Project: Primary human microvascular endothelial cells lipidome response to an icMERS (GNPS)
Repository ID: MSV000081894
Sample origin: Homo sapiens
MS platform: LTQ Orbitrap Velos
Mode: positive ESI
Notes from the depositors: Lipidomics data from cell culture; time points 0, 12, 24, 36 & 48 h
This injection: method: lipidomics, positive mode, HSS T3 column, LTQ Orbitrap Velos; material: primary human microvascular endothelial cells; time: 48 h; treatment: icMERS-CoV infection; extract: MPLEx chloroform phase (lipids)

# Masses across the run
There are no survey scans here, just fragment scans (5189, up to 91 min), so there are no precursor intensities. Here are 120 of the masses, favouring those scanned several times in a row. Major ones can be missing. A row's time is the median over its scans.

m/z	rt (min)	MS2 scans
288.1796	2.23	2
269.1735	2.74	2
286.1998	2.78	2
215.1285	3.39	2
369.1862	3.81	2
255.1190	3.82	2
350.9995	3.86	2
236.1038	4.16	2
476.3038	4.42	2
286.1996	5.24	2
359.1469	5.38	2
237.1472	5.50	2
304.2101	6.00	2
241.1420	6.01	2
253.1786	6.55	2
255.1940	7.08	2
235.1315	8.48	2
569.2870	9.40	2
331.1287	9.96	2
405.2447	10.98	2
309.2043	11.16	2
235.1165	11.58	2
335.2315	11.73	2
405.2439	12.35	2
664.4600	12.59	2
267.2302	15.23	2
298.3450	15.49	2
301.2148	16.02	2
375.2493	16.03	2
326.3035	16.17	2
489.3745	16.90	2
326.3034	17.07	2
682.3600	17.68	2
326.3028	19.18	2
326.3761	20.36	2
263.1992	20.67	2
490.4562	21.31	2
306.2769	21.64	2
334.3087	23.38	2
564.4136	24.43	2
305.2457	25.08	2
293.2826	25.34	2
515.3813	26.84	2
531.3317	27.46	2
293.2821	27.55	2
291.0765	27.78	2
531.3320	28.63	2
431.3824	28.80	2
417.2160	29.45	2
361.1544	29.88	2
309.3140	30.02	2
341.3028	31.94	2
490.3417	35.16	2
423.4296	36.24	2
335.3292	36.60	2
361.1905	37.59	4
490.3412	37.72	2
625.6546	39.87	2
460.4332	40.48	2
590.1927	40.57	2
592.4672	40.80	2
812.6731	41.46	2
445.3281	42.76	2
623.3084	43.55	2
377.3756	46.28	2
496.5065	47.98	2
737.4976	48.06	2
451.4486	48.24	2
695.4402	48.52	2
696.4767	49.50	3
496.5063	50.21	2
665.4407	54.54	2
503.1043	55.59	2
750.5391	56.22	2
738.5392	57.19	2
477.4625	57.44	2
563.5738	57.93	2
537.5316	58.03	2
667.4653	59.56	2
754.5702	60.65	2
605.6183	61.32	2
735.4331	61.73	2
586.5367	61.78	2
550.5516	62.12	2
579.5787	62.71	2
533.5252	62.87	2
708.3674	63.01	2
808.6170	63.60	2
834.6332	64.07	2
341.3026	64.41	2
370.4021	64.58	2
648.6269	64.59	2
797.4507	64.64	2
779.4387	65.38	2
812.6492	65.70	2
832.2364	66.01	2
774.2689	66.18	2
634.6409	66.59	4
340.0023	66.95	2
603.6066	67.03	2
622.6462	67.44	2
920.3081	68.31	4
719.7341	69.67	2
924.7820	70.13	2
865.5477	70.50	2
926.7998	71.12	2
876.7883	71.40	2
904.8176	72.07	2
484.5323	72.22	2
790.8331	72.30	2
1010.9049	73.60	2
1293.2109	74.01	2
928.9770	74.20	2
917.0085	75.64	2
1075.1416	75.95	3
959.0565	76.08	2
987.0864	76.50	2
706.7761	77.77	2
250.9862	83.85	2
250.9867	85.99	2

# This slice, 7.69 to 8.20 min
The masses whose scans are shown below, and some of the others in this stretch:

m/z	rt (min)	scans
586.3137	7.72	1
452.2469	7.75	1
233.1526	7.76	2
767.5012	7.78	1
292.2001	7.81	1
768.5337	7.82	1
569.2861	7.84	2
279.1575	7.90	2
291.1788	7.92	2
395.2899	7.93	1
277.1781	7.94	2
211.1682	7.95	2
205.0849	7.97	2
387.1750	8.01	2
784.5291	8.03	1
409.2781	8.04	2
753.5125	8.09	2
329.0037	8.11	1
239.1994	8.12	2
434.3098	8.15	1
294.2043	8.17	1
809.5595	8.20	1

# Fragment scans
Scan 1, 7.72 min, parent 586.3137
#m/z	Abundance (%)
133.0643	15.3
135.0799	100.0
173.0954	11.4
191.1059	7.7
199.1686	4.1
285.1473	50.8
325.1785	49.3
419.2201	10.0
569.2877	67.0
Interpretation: Composition C36H44NO6+; not identified further. Estimated probability 0.98. Likely class: Benzene and substituted derivatives.
Fragment ions:
133.0643 = C9H9O+
135.0799 = C9H11O+
173.0954 = C12H13O+
191.1059 = C12H15O2+
199.1686 = C12H23O2+
285.1473 = C18H21O3+
325.1785 = C21H25O3+
419.2201 = C27H31O4+
569.2877 = C36H41O6+ loss of NH3

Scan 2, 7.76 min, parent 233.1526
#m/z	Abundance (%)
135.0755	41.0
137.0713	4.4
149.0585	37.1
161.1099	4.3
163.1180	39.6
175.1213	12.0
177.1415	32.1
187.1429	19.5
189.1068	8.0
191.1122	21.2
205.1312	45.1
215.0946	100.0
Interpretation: Composition C15H21O2+; not identified further. This scan alone may not settle the call. Some main peaks are unassigned, so the spectrum may be mixed.

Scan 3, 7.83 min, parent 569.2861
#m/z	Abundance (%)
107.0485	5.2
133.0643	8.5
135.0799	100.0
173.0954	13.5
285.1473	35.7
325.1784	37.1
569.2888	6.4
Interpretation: Tentatively CC(C)(c1ccc(O)cc1)c1ccc(OCC(O)COc2ccc(C(C)(C)c3ccc(OCC4CO4)cc3)cc2)cc1 or a related isomer (C36H40O6, [M+H]+). Estimated probability 0.51. Likely class: Benzene and substituted derivatives.
Fragment ions:
107.0485 = C7H7O+
133.0643 = C9H9O+
135.0799 = C9H11O+
173.0954 = C12H13O+
285.1473 = C18H21O3+
325.1784 = C21H25O3+
569.2888 = C36H41O6+ precursor

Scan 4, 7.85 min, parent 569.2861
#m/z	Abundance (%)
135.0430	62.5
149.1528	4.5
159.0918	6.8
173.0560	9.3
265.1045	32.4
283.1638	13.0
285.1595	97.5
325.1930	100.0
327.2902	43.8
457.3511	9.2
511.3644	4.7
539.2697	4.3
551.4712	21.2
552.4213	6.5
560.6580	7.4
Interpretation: C36H41O6+; most likely C36H40O6 as [M+H]+. No structure assigned. Estimated probability 0.77. Likely class: Benzene and substituted derivatives. This scan alone may not settle the call.
Fragment ions:
135.0430 = C8H7O2+
265.1045 = C14H17O5+
325.1930 = C25H25+
Ranked candidates for C36H40O6 [M+H]+:
CC1(C)c2ccc(cc2)OCC(O)COc2ccc(cc2)C(C)(C)c2ccc(cc2)OCC(O)COc2ccc1cc2, p=22%
CC(C)(c1ccc(O)cc1)c1ccc(OCC(O)COc2ccc(C(C)(C)c3ccc(OCC4CO4)cc3)cc2)cc1, p=18%
not listed, p=60%

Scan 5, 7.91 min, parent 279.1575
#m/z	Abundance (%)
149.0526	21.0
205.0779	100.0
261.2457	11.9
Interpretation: Composition C16H23O4+; not identified further. This scan alone may not settle the call. Some main peaks are unassigned, so the spectrum may be mixed.

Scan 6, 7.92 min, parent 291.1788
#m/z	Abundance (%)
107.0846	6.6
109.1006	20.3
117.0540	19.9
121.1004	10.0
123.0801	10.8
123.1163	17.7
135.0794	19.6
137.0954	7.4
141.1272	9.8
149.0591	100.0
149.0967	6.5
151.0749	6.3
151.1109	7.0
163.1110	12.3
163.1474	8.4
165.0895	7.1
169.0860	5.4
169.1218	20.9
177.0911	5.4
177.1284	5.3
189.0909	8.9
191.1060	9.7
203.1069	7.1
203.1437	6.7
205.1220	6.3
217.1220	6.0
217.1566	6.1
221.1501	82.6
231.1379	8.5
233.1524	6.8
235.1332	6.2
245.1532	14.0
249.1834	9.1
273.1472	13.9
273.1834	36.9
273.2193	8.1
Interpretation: By mass alone: 169.1218 C10H17O2+, 163.1474 C12H19+, 163.1110 C11H15O+, 141.1272 C9H17O+, 137.0954 C9H13O+, 123.1163 C9H15+, 123.0801 C8H11O+, 121.1004 C9H13+, 117.0540 C5H9O3+, 109.1006 C8H13+, 107.0846 C8H11+. Formula: undetermined. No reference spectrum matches.

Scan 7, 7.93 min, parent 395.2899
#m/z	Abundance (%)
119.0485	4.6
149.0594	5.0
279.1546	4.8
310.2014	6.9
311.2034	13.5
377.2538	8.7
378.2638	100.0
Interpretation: Precursor loses NH3 to 378.2638. Ranked ion formulas (unconfirmed): C22H39N2O4+, score 0.67. Under C22H39N2O4+: assigned product ions: 378.2638 C22H36NO4+, 310.2014 C17H28NO4+, 149.0594 C9H9O2+, 119.0485 C8H7O+. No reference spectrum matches.

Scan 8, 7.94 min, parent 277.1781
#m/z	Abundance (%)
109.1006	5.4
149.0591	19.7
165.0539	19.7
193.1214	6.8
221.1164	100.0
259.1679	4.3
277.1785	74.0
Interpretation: Composition C17H25O3+; not identified further. Estimated probability 1.00.
Fragment ions:
109.1006 = C8H13+
149.0591 = C9H9O2+
165.0539 = C9H9O3+
193.1214 = C12H17O2+ loss of C5H8O
221.1164 = C13H17O3+ loss of C4H8
259.1679 = C17H23O2+ loss of H2O
277.1785 = C17H25O3+ precursor

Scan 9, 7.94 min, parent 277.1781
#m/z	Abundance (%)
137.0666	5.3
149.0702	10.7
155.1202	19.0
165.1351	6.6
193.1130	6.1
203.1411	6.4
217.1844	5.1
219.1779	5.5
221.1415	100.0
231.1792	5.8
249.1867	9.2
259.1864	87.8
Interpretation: Composition C17H25O3+; not identified further. This scan alone may not settle the call. Some main peaks are unassigned, so the spectrum may be mixed.

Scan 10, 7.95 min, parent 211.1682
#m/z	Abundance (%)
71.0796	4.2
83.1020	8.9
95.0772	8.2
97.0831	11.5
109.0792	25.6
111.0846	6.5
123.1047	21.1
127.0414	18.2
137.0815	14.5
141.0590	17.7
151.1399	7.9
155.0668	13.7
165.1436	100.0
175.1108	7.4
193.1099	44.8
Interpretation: Composition C13H23O2+; not identified further. This scan alone may not settle the call. Some main peaks are unassigned, so the spectrum may be mixed.

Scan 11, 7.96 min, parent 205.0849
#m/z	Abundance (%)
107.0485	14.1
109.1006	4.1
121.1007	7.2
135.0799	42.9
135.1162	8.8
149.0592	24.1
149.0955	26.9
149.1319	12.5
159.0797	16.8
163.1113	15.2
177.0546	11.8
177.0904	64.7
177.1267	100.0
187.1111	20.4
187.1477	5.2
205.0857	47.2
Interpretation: Best ion formula, uncertain: C12H13O3+. Estimated probability 0.71.
Fragment ions:
107.0485 = C7H7O+ loss of C5H6O2
121.1007 = C9H13+ loss of C3O3
135.0799 = C9H11O+ loss of C3H2O2
149.0592 = C9H9O2+ loss of C3H4O
149.0955 = C10H13O+ loss of C2O2
159.0797 = C11H11O+ loss of CH2O2
177.0546 = C10H9O3+ loss of C2H4
177.0904 = C11H13O2+ loss of CO
205.0857 = C12H13O3+ precursor

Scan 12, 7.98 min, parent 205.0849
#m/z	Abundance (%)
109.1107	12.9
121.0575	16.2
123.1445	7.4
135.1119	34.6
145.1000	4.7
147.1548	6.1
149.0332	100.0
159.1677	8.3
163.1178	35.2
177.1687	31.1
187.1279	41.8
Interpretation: Composition C12H13O3+; not identified further. This scan alone may not settle the call. Some main peaks are unassigned, so the spectrum may be mixed.

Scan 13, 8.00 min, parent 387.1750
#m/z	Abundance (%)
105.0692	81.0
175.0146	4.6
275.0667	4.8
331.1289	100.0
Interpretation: By mass alone: 105.0692 C8H9+. Formula: undetermined. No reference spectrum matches.

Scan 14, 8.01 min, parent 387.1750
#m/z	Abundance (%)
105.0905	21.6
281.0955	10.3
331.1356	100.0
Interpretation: By mass alone: 105.0905 C5H13O2+. Ranked ion formulas (unconfirmed): C17H27N2O8+, score 0.09. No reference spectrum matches.

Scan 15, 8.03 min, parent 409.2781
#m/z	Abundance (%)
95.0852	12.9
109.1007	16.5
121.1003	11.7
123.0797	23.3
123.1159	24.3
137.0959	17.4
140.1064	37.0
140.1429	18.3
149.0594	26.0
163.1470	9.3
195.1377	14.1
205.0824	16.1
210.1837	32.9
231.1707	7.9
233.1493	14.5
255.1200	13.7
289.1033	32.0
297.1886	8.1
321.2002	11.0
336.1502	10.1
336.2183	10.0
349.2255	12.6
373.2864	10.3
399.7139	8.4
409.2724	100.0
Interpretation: By mass alone: 163.1470 C12H19+, 140.1429 C9H18N+, 140.1064 C8H14NO+, 137.0959 C9H13O+, 123.1159 C9H15+, 121.1003 C9H13+, 109.1007 C8H13+, 95.0852 C7H11+. Formula: undetermined. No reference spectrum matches.

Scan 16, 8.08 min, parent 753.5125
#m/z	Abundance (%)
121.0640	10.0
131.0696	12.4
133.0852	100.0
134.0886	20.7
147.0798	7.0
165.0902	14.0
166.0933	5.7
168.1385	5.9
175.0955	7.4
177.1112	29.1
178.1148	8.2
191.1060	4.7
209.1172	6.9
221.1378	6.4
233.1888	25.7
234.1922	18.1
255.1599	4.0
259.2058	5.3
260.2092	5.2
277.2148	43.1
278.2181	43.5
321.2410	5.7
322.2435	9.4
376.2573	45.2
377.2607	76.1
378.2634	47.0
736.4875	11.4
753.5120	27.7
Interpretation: The ion at 377.2607 would be the monomer if this is a proton-bound dimer. Precursor loses NH3 to 736.4875. By mass alone: 131.0696 C6H11O3+. Formula: undetermined. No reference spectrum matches.

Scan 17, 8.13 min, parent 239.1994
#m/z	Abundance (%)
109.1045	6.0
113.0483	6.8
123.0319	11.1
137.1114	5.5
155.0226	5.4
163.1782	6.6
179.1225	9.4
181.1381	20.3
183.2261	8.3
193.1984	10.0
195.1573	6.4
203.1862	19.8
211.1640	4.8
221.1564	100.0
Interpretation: Composition C15H27O2+; not identified further. This scan alone may not settle the call. Some main peaks are unassigned, so the spectrum may be mixed.

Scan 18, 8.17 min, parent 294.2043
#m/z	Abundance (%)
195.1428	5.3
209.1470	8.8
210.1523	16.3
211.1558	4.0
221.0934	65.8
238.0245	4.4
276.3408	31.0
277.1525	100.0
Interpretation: Best ion formula, uncertain: C17H28NO3+.

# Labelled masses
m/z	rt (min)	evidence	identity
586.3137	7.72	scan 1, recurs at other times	C36H44NO6+ (perhaps background, or a peak's tail)
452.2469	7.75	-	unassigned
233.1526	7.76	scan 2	probably C15H21O2+ (the spectrum may be mixed)
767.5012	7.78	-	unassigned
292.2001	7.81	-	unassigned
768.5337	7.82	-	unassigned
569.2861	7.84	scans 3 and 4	tentatively CC(C)(c1ccc(O)cc1)c1ccc(OCC(O)COc2ccc(C(C)(C)c3ccc(OCC4CO4)cc3)cc2)cc1 or an isomer, C36H40O6 [M+H]+, usually a lab contaminant
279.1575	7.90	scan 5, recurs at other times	probably C16H23O4+ (the spectrum may be mixed) (perhaps background, or a peak's tail)
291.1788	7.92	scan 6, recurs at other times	unassigned (perhaps background, or a peak's tail)
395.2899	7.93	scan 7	unassigned
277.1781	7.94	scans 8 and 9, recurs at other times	C17H25O3+ (perhaps background, or a peak's tail)
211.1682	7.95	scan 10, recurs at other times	probably C13H23O2+ (the spectrum may be mixed) (perhaps background, or a peak's tail)
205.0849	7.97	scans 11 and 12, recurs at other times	tentatively C12H13O3+ (perhaps background, or a peak's tail)
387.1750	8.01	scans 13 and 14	unassigned
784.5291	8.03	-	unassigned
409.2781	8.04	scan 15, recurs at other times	unassigned (perhaps background, or a peak's tail)
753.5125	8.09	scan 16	unassigned
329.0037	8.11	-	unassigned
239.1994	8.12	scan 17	probably C15H27O2+ (the spectrum may be mixed)
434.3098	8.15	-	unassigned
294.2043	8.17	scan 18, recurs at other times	tentatively C17H28NO3+ (perhaps background, or a peak's tail)
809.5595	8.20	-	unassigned